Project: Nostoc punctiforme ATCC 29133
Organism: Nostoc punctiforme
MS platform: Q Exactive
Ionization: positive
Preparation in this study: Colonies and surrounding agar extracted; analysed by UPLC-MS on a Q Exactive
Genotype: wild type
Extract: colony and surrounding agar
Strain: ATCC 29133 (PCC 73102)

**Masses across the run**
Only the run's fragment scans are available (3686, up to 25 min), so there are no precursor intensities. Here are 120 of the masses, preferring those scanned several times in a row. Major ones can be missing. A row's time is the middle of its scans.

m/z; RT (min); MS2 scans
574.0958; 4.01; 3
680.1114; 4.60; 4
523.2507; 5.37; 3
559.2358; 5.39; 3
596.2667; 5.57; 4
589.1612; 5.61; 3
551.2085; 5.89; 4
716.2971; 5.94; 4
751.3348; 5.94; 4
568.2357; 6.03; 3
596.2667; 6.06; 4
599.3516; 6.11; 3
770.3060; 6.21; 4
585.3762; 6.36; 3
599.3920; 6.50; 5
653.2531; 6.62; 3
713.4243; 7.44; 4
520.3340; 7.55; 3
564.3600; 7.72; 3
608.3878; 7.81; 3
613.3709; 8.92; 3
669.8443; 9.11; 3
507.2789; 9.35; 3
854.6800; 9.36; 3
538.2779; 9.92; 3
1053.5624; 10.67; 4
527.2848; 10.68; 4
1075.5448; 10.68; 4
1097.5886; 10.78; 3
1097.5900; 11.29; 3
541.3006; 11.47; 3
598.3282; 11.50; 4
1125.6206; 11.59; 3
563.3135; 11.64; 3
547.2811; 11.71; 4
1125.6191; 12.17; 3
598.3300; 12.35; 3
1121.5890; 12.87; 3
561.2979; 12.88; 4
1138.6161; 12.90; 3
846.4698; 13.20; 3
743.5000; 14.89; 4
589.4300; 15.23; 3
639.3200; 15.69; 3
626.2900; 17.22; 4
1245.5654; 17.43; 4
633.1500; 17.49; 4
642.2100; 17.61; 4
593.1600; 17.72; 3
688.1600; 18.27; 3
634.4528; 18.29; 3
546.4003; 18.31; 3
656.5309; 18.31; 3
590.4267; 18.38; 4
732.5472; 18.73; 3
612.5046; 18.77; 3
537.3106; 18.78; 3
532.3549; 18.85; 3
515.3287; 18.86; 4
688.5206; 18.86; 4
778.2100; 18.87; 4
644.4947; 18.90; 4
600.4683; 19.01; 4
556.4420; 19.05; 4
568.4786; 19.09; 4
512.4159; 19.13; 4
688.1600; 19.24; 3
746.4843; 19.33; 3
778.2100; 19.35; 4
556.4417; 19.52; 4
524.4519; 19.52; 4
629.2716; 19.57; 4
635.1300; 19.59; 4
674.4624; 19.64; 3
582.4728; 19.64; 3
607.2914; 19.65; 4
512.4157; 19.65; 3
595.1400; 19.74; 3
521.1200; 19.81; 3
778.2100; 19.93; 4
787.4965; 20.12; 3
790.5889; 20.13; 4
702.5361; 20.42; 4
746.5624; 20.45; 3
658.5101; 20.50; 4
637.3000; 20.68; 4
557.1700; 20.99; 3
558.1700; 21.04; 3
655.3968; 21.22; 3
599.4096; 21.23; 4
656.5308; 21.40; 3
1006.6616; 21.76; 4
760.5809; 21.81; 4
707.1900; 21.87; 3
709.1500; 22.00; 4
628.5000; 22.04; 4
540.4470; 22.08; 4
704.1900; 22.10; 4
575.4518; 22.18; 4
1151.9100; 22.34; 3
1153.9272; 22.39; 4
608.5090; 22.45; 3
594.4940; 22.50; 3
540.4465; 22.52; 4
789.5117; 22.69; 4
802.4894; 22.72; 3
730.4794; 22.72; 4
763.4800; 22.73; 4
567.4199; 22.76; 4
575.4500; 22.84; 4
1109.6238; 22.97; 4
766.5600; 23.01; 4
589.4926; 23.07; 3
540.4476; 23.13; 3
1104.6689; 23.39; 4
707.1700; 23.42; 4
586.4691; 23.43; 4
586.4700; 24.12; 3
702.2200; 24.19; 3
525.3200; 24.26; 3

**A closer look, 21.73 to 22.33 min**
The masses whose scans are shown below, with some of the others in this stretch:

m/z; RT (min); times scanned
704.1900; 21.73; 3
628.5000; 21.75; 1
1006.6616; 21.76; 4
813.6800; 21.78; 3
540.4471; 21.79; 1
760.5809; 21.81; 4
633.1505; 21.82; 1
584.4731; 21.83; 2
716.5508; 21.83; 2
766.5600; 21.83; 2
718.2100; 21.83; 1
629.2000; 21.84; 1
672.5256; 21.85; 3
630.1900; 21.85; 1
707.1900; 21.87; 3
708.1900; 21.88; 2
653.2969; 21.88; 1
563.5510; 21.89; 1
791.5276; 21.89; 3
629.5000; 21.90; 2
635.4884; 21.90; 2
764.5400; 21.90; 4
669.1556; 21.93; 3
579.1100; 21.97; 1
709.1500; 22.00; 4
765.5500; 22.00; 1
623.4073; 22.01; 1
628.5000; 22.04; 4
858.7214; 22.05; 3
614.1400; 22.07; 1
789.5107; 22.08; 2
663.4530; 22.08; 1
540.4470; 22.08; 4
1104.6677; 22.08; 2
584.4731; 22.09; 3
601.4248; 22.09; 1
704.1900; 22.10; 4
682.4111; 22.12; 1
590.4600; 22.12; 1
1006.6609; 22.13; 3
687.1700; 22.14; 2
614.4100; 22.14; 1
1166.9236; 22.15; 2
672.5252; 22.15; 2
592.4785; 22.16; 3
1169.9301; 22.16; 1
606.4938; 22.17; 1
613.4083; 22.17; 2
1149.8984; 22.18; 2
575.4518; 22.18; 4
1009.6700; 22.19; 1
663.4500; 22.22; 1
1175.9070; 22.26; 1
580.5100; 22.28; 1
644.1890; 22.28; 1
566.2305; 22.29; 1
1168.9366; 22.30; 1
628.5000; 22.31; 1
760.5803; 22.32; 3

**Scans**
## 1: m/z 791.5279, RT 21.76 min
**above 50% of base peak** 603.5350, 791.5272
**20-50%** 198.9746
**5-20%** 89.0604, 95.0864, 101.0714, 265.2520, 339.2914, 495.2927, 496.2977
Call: Small ions: 101.0714 C4H9N2O+, 95.0864 C7H11+, 89.0604 C4H9O2+. Often a marker: 89.0604 (polyethylene glycol unit); isomers are possible.

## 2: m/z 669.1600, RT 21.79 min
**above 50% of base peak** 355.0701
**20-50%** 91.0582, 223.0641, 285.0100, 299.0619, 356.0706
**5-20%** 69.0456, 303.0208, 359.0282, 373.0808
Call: Reads as siloxane background ion.

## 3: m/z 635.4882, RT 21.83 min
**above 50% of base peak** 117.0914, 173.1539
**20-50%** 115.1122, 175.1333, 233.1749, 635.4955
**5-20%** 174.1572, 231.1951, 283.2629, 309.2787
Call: No confident match or formula.

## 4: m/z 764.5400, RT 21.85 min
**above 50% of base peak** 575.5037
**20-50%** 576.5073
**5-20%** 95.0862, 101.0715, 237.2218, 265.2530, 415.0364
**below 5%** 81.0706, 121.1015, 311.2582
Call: phosphatidylglycerol (or its isomer BMP); PG 34:2; C40H75O10P; [M+NH4]+. Only the total of carbons and double bonds is known.
Annotated peaks:
575.5037: C37H67O4+
311.2582: C19H35O3+
265.2530: C18H33O+
237.2218: C16H29O+
121.1015: C9H13+
95.0862: C7H11+
81.0706: C6H9+

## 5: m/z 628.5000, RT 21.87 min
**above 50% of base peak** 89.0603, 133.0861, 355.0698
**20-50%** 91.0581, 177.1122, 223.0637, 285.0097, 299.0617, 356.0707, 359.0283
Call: Reads as siloxane background ion.

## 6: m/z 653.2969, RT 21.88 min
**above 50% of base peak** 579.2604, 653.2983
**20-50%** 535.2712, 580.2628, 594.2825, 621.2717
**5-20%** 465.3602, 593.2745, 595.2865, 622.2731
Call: Likely formula C37H40N4O7 ([M+H]+, ion C37H41N4O7+).

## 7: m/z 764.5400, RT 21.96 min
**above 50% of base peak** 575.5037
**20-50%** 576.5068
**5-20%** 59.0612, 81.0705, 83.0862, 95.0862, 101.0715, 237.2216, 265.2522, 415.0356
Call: PG 34:2, C40H75O10P, [M+NH4]+; phosphatidylglycerol (or its isomer BMP) by its class-specific fragments. Sum composition; the individual chains are not resolved.
Annotated peaks:
575.5037: C37H67O4+
237.2216: C16H29O+
95.0862: C7H11+
83.0862: C6H11+
81.0705: C6H9+

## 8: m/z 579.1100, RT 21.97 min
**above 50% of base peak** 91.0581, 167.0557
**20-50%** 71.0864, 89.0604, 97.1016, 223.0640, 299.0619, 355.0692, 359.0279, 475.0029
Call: Small ions: 97.1016 C7H13+, 89.0604 C4H9O2+, 71.0864 C5H11+. Often a marker: 89.0604 (polyethylene glycol unit); isomers are possible.

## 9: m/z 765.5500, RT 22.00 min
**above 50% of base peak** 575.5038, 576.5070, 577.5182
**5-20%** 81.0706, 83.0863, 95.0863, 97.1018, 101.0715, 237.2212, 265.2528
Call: Best ion formula, uncertain: C40H79NO10P+. What was isolated is the M+1 isotope of that ion.

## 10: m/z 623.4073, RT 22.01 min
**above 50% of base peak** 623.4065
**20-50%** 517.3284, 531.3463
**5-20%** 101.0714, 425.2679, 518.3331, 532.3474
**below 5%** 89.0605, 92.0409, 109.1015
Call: Composition C40H56NaO4+; not identified further. A better scan would help confirm this.

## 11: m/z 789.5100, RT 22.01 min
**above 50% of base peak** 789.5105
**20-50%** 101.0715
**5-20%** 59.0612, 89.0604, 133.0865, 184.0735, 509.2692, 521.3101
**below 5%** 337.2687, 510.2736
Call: Small ions: 101.0715 C4H9N2O+, 89.0604 C4H9O2+, 59.0612 C2H7N2+. Often a marker: 89.0604 (polyethylene glycol unit); isomers are possible.

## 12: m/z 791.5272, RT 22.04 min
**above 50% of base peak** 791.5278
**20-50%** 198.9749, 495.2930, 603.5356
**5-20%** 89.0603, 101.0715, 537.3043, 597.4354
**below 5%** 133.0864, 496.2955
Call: Small ions: 101.0715 C4H9N2O+, 89.0603 C4H9O2+.

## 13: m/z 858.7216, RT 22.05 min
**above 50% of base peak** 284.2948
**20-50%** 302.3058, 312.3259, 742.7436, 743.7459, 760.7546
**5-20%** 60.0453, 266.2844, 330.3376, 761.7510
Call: Small ions: 60.0453 C2H6NO+.

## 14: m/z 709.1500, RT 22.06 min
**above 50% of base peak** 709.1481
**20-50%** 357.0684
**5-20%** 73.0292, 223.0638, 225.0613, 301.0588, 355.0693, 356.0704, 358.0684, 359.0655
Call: Small ions: 73.0292 C3H5O2+. Tentative formulas, best first: C24H37O22S+ 0.38.

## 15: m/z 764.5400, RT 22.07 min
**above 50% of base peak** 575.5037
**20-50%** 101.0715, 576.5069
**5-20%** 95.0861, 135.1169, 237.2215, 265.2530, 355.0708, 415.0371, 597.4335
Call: phosphatidylglycerol (or its isomer BMP); PG 34:2; C40H75O10P; [M+NH4]+.
Annotated peaks:
575.5037: C37H67O4+
265.2530: C18H33O+
237.2215: C16H29O+
135.1169: C10H15+
95.0861: C7H11+

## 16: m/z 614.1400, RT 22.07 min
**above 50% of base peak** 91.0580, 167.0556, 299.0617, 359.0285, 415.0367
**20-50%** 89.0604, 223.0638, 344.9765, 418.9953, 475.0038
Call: Reads as siloxane background ion.

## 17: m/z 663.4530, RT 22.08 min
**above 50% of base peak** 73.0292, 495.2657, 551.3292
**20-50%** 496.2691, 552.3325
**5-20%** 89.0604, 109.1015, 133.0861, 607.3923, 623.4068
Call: Likely formula C42H63O4P ([M+H]+, ion C42H64O4P+).
Annotated peaks:
607.3923: C38H56O4P+ loss of C4H8
551.3292: C34H48O4P+
495.2657: C30H40O4P+
109.1015: C8H13+
Ranked candidates for C42H63O4P [M+H]+:
Tris(2,4-di-tert-butylphenyl)phosphate, CC(C)(C)c1ccc(OP(=O)(Oc2ccc(C(C)(C)C)cc2C(C)(C)C)Oc2ccc(C(C)(C)C)cc2C(C)(C)C)c(C(C)(C)C)c1 (0.19)
tris(2,5-ditert-butylphenyl) phosphate, CC(C)(C)c1ccc(C(C)(C)C)c(OP(=O)(Oc2cc(C(C)(C)C)ccc2C(C)(C)C)Oc2cc(C(C)(C)C)ccc2C(C)(C)C)c1 (0.04)
tris(3,5-ditert-butylphenyl) phosphate, CC(C)(C)c1cc(OP(=O)(Oc2cc(C(C)(C)C)cc(C(C)(C)C)c2)Oc2cc(C(C)(C)C)cc(C(C)(C)C)c2)cc(C(C)(C)C)c1 (0.04)
tris(2,3-ditert-butylphenyl) phosphate, CC(C)(C)c1cccc(OP(=O)(Oc2cccc(C(C)(C)C)c2C(C)(C)C)Oc2cccc(C(C)(C)C)c2C(C)(C)C)c1C(C)(C)C (0.04)
tris(3,4-ditert-butylphenyl) phosphate, CC(C)(C)c1ccc(OP(=O)(Oc2ccc(C(C)(C)C)c(C(C)(C)C)c2)Oc2ccc(C(C)(C)C)c(C(C)(C)C)c2)cc1C(C)(C)C (0.03)
something else (0.66)

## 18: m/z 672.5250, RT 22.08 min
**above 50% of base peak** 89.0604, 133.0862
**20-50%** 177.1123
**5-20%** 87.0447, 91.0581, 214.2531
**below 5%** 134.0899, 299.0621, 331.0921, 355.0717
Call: Likely formula C34H70O11 ([M+NH4]+, ion C34H74NO11+).
Annotated peaks:
214.2531: C14H32N+
177.1123: C8H17O4+
133.0862: C6H13O3+
89.0604: C4H9O2+
87.0447: C4H7O2+
Ranked candidates for C34H70O11 [M+NH4]+:
CCCCCCCCCCCCCCOCCOCCOCCOCCOCCOCCOCCOCCOCCOCCO (0.28)
CCCCCCCCCCCCC(C)OCCOCCOCCOCCOCCOCCOCCOCCOCCOCCO (in silico) (0.05)
something else (0.67)

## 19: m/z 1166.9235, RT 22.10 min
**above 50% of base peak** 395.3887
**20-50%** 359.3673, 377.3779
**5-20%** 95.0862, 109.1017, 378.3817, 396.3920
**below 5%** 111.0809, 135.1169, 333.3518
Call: Small ions: 109.1017 C8H13+, 95.0862 C7H11+.

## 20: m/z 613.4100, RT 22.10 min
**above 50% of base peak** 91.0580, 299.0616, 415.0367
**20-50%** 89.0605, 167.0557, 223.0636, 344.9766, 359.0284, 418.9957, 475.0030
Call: Reads as siloxane background ion.

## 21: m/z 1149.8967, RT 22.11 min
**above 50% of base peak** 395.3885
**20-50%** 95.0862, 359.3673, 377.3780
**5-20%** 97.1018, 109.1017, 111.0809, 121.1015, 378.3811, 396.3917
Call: Small ions: 121.1015 C9H13+, 111.0809 C7H11O+, 109.1017 C8H13+, 97.1018 C7H13+, 95.0862 C7H11+.

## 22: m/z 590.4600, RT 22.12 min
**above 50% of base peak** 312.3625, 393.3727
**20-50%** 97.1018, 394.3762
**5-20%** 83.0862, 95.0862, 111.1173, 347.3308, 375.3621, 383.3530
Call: Small ions: 111.1173 C8H15+, 97.1018 C7H13+, 95.0862 C7H11+, 83.0862 C6H11+. Tentative formulas, best first: C39H60NO3+ 0.10.

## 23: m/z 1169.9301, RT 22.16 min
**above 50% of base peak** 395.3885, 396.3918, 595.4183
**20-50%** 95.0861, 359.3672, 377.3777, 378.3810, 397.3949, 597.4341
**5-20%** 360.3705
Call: Small ions: 95.0861 C7H11+.

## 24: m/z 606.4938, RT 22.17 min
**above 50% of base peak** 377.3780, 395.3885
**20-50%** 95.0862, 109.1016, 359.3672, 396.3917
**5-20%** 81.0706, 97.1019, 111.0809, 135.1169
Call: Small ions: 135.1169 C10H15+, 111.0809 C7H11O+, 109.1016 C8H13+, 97.1019 C7H13+, 95.0862 C7H11+, 81.0706 C6H9+.

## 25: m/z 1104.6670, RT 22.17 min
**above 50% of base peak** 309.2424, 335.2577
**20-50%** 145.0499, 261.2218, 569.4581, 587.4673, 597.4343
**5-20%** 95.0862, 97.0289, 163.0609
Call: Small ions: 97.0289 C5H5O2+, 95.0862 C7H11+.

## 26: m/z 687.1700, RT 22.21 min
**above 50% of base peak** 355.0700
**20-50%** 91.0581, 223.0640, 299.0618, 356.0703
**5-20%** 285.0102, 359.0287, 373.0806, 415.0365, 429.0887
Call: Reads as siloxane background ion.

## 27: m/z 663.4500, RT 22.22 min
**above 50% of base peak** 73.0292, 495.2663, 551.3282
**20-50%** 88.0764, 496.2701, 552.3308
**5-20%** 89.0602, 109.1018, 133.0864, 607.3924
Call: Likely formula C42H63O4P ([M+H]+, ion C42H64O4P+).
Annotated peaks:
607.3924: C38H56O4P+ loss of C4H8
551.3282: C34H48O4P+
495.2663: C30H40O4P+
109.1018: C8H13+
Ranked candidates for C42H63O4P [M+H]+:
Tris(2,4-di-tert-butylphenyl)phosphate, CC(C)(C)c1ccc(OP(=O)(Oc2ccc(C(C)(C)C)cc2C(C)(C)C)Oc2ccc(C(C)(C)C)cc2C(C)(C)C)c(C(C)(C)C)c1 (0.19)
tris(2,5-ditert-butylphenyl) phosphate, CC(C)(C)c1ccc(C(C)(C)C)c(OP(=O)(Oc2cc(C(C)(C)C)ccc2C(C)(C)C)Oc2cc(C(C)(C)C)ccc2C(C)(C)C)c1 (0.04)
tris(3,5-ditert-butylphenyl) phosphate, CC(C)(C)c1cc(OP(=O)(Oc2cc(C(C)(C)C)cc(C(C)(C)C)c2)Oc2cc(C(C)(C)C)cc(C(C)(C)C)c2)cc(C(C)(C)C)c1 (0.04)
tris(2,3-ditert-butylphenyl) phosphate, CC(C)(C)c1cccc(OP(=O)(Oc2cccc(C(C)(C)C)c2C(C)(C)C)Oc2cccc(C(C)(C)C)c2C(C)(C)C)c1C(C)(C)C (0.04)
tris(3,4-ditert-butylphenyl) phosphate, CC(C)(C)c1ccc(OP(=O)(Oc2ccc(C(C)(C)C)c(C(C)(C)C)c2)Oc2ccc(C(C)(C)C)c(C(C)(C)C)c2)cc1C(C)(C)C (0.03)
something else (0.66)

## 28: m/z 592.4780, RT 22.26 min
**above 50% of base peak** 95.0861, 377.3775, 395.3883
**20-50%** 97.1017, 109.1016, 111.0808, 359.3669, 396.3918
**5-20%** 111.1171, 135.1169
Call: Best ion formula, uncertain: C32H66NO8+.
Annotated peaks:
395.3883: C26H51O2+
135.1169: C10H15+
111.1171: C8H15+
111.0808: C7H11O+
109.1016: C8H13+
97.1017: C7H13+
95.0861: C7H11+
Ranked candidates for C32H62O8 [M+NH4]+:
CC(=O)CCCCCCCCCCCCCCCCCCCCCC(O)CCOC1OC(CO)C(O)C(O)C1O (in silico) (0.10)
something else (0.90)

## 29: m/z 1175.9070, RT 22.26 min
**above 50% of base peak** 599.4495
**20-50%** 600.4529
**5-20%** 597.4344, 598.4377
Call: Composition C64H128NaO16+; not identified further. Another ion of the same compound would help confirm this. Much of the strong signal is not assigned to this ion.

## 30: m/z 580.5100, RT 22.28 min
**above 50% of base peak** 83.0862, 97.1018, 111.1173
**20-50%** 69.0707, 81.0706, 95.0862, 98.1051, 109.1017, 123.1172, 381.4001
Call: Tentative formulas, best first: C39H66NO2+ 0.71. Under C39H66NO2+: fragment formulas: 123.1172 C9H15+, 111.1173 C8H15+, 109.1017 C8H13+, 97.1018 C7H13+, 95.0862 C7H11+, 83.0862 C6H11+, 81.0706 C6H9+, 69.0707 C5H9+.

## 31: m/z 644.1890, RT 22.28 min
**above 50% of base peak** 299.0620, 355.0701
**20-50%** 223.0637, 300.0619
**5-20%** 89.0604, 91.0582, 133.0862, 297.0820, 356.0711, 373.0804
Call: Reads as siloxane background ion.

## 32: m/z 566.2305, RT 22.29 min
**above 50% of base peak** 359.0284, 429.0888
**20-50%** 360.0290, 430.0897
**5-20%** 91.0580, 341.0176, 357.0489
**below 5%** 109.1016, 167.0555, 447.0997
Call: Reads as siloxane background ion.

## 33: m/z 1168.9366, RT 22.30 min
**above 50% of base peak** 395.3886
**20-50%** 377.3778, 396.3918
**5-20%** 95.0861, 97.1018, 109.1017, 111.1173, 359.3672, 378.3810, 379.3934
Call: Small ions: 111.1173 C8H15+, 109.1017 C8H13+, 97.1018 C7H13+, 95.0861 C7H11+.

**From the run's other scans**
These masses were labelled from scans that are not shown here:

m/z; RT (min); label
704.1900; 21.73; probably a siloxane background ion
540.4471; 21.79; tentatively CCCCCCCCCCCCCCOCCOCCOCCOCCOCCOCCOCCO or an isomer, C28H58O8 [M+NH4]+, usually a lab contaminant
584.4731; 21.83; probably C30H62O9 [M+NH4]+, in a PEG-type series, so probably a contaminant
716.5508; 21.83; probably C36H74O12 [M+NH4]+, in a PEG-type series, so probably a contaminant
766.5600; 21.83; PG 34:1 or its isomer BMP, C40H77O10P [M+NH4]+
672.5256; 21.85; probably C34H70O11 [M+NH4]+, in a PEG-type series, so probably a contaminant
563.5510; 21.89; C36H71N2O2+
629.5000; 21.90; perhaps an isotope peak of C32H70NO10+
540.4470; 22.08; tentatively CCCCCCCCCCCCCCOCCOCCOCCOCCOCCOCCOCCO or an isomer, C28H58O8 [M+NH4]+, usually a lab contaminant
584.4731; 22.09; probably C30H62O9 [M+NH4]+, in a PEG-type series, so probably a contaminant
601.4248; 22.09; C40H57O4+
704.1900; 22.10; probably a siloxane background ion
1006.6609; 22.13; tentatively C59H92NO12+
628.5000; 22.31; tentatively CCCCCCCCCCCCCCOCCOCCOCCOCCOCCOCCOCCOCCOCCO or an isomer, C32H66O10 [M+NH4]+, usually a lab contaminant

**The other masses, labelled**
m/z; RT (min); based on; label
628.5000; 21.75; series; probably an ethoxylated polymer, one of a series 44.026 Da apart in neutral mass
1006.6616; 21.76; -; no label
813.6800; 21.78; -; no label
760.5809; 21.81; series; probably an ethoxylated polymer, one of a series 44.026 Da apart in neutral mass
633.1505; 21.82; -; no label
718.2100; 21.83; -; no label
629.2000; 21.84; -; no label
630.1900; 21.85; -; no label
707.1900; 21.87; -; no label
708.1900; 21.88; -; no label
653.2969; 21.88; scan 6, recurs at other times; probably C37H40N4O7 [M+H]+ (perhaps background, or a peak's tail)
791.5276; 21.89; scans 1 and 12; no label
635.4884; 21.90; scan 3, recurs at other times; no label (perhaps background, or a peak's tail)
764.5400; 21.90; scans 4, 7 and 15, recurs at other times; PG 34:2 or its isomer BMP, C40H75O10P [M+NH4]+ (perhaps background, or a peak's tail)
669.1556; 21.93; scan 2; probably a siloxane background ion
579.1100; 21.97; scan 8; no label
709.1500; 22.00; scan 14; no label
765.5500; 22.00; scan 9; perhaps an isotope peak of C40H79NO10P+
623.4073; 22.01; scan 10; probably C40H56NaO4+
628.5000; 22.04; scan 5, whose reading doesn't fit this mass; probably an ethoxylated polymer, one of a series 44.026 Da apart in neutral mass
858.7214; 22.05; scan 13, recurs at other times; no label (perhaps background, or a peak's tail)
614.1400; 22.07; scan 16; probably a siloxane background ion
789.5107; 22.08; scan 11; no label
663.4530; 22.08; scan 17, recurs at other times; probably C42H63O4P [M+H]+ (perhaps background, or a peak's tail)
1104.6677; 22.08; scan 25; no label
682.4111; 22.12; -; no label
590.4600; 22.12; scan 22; no label
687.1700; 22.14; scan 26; probably a siloxane background ion
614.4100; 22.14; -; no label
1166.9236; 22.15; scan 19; no label
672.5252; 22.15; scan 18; probably C34H70O11 [M+NH4]+, in a PEG-type series, so probably a contaminant
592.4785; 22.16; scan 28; tentatively C32H66NO8+
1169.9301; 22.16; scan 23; no label
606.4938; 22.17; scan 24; no label
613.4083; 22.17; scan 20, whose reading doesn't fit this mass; no label
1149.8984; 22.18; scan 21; no label
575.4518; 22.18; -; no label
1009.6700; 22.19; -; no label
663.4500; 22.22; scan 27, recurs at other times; probably C42H63O4P [M+H]+ (perhaps background, or a peak's tail)
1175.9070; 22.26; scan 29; probably C64H128NaO16+ (the spectrum may be mixed)
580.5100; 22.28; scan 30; no label
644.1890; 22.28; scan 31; probably a siloxane background ion
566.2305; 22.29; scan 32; probably a siloxane background ion
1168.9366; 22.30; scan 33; no label
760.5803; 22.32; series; probably an ethoxylated polymer, one of a series 44.026 Da apart in neutral mass